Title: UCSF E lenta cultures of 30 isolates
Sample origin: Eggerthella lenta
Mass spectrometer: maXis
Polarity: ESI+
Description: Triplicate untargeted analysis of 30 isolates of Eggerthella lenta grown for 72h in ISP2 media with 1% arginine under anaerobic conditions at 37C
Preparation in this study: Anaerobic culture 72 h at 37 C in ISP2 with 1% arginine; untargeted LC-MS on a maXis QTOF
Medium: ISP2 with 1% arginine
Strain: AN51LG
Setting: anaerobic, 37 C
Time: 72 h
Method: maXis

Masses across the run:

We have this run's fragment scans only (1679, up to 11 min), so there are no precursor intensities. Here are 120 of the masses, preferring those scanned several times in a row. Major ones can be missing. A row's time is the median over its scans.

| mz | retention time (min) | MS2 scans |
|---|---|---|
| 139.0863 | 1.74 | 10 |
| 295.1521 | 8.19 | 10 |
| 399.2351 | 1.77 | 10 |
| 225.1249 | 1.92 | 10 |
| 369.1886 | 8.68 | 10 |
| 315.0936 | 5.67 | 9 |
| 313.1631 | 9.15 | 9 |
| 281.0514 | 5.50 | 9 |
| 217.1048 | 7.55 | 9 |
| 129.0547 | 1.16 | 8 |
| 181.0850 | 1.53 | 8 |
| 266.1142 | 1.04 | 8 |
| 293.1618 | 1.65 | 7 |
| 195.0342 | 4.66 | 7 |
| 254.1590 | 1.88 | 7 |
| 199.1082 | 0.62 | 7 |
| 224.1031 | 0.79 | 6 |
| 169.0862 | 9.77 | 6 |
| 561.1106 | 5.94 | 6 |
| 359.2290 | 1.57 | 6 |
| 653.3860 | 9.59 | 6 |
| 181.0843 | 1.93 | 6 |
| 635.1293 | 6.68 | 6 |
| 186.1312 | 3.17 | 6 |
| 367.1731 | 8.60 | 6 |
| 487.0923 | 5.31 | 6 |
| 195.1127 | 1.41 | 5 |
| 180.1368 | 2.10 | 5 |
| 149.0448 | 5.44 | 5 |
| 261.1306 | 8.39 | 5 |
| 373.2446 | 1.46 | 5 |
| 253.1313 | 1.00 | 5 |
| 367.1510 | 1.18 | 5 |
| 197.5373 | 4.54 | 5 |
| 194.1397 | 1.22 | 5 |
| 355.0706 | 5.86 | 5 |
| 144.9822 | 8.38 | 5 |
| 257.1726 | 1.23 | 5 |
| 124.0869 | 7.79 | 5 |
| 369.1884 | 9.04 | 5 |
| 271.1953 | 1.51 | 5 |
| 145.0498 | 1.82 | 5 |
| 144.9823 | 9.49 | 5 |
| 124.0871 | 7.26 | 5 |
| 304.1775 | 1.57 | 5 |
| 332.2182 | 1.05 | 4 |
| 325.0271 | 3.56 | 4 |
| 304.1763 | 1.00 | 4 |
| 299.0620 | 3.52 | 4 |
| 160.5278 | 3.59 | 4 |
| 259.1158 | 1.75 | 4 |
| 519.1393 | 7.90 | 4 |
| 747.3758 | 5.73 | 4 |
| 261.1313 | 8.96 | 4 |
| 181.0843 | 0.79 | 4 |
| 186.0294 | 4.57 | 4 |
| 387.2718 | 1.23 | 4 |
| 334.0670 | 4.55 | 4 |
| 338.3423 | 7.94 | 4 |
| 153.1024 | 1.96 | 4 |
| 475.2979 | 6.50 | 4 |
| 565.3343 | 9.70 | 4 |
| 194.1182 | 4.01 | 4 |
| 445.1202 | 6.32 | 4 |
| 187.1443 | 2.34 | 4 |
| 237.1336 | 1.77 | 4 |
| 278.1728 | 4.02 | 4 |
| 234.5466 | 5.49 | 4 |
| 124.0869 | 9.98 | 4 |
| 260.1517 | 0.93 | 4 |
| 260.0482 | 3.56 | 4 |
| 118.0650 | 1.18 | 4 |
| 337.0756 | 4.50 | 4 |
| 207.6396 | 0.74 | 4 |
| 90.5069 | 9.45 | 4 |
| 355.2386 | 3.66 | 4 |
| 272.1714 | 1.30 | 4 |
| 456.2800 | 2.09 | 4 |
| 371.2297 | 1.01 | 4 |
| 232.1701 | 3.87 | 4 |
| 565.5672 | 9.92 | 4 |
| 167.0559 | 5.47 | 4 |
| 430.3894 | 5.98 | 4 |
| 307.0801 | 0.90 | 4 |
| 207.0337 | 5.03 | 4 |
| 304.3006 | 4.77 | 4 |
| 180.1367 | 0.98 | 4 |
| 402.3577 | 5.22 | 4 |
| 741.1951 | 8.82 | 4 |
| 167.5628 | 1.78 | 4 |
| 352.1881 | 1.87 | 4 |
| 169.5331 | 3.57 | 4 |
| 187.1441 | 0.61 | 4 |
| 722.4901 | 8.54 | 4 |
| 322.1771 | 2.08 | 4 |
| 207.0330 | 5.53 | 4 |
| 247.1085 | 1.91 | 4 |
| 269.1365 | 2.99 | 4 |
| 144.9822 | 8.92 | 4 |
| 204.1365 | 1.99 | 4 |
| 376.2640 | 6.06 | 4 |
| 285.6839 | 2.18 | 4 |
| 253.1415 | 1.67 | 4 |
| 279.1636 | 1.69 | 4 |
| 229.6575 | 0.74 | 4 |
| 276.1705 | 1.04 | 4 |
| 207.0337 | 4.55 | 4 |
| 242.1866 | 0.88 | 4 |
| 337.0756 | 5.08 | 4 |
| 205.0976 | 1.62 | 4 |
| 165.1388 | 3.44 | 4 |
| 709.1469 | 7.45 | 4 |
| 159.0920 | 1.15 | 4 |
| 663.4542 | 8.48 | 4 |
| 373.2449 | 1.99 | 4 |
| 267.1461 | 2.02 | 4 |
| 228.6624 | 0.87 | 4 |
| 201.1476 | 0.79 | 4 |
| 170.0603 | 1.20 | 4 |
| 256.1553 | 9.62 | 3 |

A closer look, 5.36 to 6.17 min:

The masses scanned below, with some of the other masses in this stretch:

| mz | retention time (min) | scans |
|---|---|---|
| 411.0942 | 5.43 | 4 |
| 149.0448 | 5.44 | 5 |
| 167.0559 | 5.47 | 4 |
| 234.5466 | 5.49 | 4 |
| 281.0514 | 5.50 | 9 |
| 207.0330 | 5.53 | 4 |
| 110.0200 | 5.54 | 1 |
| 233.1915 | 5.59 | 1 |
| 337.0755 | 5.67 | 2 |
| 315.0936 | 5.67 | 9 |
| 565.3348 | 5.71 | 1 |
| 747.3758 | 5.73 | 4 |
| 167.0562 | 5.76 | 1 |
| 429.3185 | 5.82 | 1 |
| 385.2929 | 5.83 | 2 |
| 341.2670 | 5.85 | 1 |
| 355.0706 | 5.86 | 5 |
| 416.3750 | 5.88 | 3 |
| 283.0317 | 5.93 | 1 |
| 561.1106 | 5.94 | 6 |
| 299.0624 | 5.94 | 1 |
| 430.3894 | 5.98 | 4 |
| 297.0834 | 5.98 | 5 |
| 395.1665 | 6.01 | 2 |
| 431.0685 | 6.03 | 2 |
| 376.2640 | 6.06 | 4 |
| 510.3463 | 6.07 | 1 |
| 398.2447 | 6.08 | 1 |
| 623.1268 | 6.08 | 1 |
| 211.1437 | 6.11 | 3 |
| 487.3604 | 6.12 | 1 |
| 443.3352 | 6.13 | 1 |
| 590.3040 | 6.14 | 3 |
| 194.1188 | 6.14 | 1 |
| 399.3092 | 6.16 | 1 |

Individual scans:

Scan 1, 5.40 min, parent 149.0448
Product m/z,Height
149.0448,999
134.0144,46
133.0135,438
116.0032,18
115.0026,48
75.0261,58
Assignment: The ion is C5H9O5+. This scan alone may not settle the call.

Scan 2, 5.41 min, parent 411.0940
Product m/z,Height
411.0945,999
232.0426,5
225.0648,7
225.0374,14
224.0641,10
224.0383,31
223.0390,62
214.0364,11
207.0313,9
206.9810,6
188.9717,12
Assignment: Likely metal adduct ion.

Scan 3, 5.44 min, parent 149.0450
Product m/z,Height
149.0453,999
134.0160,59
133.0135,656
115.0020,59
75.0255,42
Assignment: Ion formula probably C5H9O5+. This scan alone may not settle the call.

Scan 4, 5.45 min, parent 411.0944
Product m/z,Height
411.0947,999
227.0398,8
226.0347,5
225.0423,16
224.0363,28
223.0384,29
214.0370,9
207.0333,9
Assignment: Ion formula probably C20H15F3N2NaO3+. Another ion of the same compound would help confirm this.

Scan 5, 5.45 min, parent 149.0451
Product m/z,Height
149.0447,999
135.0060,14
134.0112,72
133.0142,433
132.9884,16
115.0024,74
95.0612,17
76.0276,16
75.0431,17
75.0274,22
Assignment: The ion is C5H9O5+. This scan alone may not settle the call.

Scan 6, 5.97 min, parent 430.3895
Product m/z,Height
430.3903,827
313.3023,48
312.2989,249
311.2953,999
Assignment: The ion is C25H52NO4+. This scan alone may not settle the call.
Candidates for C25H52NO4 [M]+, with the chance of each: bis(2-hydroxyethyl)-methyl-(2-octadecanoyloxyethyl)azanium, CCCCCCCCCCCCCCCCCC(=O)OCC[N+](C)(CCO)CCO 35%; something else 65%

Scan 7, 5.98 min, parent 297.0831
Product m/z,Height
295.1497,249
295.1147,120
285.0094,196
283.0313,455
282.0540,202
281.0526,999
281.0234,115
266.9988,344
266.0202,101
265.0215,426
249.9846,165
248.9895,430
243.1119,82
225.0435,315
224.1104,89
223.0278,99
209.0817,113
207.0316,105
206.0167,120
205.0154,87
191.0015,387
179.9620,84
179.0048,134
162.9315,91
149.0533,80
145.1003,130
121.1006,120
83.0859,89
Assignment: Likely siloxane background ion.

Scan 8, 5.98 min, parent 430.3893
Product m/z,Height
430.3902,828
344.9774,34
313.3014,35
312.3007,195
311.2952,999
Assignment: The ion is C25H52NO4+. This scan alone may not settle the call.
Candidates for C25H52NO4 [M]+, with the chance of each: bis(2-hydroxyethyl)-methyl-(2-octadecanoyloxyethyl)azanium, CCCCCCCCCCCCCCCCCC(=O)OCC[N+](C)(CCO)CCO 35%; something else 65%

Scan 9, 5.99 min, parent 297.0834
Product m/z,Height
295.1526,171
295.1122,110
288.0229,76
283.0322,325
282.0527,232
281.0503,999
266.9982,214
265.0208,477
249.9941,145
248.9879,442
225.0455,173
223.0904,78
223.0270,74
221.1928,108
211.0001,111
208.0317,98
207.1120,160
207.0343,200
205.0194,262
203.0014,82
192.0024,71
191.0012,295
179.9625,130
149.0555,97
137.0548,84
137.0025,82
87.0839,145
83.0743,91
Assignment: Likely siloxane background ion. This scan alone may not settle the call.

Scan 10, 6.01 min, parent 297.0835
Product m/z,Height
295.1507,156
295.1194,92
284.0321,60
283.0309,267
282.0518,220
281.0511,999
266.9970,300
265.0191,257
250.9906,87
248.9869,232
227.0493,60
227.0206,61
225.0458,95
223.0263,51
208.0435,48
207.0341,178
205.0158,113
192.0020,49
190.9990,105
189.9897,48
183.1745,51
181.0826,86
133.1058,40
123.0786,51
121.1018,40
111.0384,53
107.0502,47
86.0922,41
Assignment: Likely siloxane background ion.

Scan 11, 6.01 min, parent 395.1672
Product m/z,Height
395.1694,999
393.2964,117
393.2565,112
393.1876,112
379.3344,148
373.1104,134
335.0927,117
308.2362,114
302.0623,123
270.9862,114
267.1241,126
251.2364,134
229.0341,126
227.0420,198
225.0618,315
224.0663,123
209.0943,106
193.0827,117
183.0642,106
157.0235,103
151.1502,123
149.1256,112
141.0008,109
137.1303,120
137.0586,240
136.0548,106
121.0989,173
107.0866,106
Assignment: By mass alone: 107.0866 C8H11+. Formula: undetermined. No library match.

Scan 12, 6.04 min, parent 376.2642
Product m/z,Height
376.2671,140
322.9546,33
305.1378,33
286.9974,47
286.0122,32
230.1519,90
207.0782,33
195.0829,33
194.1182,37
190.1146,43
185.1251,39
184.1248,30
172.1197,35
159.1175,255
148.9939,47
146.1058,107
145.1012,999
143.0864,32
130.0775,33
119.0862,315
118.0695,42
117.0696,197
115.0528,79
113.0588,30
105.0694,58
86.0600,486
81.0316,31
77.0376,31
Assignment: Ion C26H34NO+, likely [M+H]+ of C26H33NO; structure open. This scan alone may not settle the call.

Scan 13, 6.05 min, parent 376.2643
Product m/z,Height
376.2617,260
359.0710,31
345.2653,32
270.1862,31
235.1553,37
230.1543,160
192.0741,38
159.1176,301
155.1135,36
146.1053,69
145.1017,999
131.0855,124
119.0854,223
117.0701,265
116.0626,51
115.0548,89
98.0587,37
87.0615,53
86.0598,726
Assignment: Ion formula probably C26H34NO+.

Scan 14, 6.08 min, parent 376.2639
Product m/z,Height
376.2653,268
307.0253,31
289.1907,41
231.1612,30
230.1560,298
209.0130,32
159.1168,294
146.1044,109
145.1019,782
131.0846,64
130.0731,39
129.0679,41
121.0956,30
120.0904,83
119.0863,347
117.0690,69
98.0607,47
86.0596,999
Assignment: Ion formula probably C26H34NO+.

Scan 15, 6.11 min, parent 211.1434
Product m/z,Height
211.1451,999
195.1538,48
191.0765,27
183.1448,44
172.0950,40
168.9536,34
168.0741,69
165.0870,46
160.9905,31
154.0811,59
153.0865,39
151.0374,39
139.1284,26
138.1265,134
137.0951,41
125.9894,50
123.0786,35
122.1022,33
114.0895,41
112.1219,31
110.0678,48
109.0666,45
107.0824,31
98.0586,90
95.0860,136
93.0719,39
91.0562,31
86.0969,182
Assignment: Ion formula probably C11H19N2O2+. This scan alone may not settle the call.

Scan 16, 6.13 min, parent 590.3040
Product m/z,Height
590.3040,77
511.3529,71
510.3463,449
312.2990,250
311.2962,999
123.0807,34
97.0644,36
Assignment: Precursor loses SO3 to 510.3463. Ion formula probably C25H52NO10S2+.
Candidates for C25H52NO10S2 [M]+, with the chance of each: CCCCCCCCCCCCCCCCCC(=O)OCC[N+](C)(CCOS(=O)(=O)O)CCOS(=O)(=O)O (in silico) 16%; something else 84%

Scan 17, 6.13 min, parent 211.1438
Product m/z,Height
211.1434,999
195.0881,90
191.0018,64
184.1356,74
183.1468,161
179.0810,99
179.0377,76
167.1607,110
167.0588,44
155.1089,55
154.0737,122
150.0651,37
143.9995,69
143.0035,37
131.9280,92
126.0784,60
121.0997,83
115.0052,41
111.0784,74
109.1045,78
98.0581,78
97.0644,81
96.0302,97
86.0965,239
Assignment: Ion C11H19N2O2+, likely [M+H]+ of C11H18N2O2; structure open.

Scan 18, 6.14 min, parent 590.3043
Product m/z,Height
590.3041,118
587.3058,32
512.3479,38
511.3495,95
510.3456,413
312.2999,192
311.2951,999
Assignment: Precursor loses SO3 to 510.3456. Ion formula probably C25H52NO10S2+.
Candidates for C25H52NO10S2 [M]+, with the chance of each: CCCCCCCCCCCCCCCCCC(=O)OCC[N+](C)(CCOS(=O)(=O)O)CCOS(=O)(=O)O (in silico) 16%; something else 84%

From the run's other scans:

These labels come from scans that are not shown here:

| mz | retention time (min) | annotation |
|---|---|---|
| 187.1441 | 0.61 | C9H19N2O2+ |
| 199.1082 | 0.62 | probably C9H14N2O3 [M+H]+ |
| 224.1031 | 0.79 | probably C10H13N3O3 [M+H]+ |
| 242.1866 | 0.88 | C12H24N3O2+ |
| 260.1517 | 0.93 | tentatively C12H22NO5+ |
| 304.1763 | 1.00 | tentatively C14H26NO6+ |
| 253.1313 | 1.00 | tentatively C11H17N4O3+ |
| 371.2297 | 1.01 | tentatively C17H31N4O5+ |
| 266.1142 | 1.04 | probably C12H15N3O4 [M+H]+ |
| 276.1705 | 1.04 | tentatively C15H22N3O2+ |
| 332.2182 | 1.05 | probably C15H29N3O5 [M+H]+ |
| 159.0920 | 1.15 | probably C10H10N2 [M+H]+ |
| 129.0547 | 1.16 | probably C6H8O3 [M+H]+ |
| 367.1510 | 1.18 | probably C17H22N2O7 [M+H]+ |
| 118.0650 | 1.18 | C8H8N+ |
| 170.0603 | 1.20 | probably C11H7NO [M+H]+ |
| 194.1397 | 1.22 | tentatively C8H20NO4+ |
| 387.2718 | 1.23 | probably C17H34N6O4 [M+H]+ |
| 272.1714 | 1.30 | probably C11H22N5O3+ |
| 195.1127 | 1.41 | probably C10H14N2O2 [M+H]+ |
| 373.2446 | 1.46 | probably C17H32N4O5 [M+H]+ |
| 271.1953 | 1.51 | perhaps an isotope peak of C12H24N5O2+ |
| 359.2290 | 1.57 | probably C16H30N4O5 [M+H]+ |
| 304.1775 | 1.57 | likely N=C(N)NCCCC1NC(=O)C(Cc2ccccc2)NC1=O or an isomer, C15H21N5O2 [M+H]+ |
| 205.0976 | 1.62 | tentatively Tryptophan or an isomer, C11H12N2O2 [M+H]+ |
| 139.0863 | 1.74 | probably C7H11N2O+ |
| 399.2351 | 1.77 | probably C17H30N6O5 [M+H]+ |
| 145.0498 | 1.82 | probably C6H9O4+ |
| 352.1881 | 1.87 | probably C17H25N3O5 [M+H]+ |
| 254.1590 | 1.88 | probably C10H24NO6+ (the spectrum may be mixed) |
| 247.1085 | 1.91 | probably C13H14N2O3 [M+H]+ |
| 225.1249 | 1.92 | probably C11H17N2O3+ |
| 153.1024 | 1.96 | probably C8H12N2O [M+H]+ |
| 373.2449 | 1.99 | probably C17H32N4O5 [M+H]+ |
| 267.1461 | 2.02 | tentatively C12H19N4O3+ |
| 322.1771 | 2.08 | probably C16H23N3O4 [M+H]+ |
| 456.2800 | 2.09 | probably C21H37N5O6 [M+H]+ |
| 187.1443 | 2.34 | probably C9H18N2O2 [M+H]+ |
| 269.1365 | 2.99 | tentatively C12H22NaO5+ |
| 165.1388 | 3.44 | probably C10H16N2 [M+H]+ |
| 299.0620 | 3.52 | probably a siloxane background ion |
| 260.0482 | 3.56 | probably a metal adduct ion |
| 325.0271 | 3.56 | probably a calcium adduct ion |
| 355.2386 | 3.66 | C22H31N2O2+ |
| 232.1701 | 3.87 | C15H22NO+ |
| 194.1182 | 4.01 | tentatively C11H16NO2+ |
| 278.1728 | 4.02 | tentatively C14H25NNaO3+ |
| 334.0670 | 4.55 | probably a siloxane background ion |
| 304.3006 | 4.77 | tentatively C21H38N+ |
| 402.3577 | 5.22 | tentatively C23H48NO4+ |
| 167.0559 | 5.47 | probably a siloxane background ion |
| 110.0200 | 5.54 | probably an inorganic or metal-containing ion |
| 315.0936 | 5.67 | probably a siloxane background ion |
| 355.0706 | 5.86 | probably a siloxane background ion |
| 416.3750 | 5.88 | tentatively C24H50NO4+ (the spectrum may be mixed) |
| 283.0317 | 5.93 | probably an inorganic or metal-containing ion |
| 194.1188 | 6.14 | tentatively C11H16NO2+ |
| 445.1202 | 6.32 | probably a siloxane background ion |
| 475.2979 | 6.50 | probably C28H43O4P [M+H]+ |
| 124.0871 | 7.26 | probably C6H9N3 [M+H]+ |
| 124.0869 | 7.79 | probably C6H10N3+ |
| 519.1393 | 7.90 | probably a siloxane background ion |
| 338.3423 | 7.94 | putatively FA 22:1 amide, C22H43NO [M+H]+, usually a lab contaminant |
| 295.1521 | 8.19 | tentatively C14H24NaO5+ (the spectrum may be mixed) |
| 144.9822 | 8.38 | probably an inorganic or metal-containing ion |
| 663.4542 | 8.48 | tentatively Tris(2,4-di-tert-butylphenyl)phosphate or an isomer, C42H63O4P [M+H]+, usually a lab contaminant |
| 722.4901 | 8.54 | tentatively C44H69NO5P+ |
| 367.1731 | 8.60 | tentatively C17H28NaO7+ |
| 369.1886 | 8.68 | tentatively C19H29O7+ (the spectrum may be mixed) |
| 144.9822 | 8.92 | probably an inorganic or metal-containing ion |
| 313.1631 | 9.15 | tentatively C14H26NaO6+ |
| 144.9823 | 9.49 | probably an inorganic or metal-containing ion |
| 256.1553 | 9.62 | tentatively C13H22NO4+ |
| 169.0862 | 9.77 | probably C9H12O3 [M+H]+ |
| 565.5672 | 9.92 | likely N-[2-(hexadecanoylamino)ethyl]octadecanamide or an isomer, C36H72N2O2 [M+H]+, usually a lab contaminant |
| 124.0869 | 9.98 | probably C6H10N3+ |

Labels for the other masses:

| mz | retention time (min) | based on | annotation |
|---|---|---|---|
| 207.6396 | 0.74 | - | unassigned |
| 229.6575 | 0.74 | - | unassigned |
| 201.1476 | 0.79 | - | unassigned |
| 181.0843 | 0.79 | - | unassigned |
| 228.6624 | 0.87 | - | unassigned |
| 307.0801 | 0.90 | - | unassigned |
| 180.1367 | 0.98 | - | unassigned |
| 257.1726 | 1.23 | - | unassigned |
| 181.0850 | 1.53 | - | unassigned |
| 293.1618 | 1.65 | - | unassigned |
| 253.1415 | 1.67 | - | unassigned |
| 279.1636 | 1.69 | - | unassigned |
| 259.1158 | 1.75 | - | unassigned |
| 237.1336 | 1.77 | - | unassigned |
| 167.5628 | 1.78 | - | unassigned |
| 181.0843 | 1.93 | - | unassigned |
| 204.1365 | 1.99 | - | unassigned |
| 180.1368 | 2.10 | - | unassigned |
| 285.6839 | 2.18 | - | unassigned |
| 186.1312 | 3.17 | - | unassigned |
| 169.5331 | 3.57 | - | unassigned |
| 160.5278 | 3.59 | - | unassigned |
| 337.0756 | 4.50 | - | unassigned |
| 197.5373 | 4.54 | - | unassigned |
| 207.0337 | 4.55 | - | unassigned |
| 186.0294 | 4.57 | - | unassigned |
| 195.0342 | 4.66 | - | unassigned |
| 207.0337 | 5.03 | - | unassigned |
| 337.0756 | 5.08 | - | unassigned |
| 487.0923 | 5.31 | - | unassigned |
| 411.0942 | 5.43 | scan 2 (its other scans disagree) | probably a metal adduct ion |
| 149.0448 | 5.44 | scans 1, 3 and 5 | probably C5H9O5+ |
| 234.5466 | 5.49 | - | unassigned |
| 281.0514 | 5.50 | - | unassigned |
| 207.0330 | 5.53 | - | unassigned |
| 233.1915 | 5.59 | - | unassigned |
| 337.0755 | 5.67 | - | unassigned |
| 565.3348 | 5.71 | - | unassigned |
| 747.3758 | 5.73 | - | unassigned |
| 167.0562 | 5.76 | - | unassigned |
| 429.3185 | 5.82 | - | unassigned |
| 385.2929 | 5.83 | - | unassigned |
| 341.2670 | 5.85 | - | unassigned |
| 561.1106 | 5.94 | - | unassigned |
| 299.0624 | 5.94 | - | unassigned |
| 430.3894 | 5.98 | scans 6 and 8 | probably C25H52NO4+ |
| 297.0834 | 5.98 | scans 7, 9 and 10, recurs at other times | probably a siloxane background ion (perhaps background, or a peak's tail) |
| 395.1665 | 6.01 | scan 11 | unassigned |
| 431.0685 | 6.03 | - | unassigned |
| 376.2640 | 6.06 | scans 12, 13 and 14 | probably C26H33NO [M+H]+ |
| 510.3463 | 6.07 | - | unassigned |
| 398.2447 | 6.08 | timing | probably [M+Na]+ of the molecule that gives 376.2640 (C26H33NO) |
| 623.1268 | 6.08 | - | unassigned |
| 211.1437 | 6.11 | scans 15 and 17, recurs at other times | probably C11H18N2O2 [M+H]+ (perhaps background, or a peak's tail) |
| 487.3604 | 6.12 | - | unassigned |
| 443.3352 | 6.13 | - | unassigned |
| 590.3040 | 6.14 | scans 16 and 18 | tentatively C25H52NO10S2+ |
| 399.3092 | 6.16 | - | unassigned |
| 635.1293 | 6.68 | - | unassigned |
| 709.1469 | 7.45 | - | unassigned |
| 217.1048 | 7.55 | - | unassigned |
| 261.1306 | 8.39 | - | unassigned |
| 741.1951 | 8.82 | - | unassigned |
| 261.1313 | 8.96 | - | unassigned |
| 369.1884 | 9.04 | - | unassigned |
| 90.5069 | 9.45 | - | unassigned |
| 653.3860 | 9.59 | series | probably an ethoxylated polymer, one of a series 44.026 Da apart in neutral mass |
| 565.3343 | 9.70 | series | probably an ethoxylated polymer, one of a series 44.026 Da apart in neutral mass |

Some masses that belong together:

- At 6.06 min, 2 masses probably come from one molecule, C26H33NO: 376.2640 [M+H]+ and 398.2447 [M+Na]+.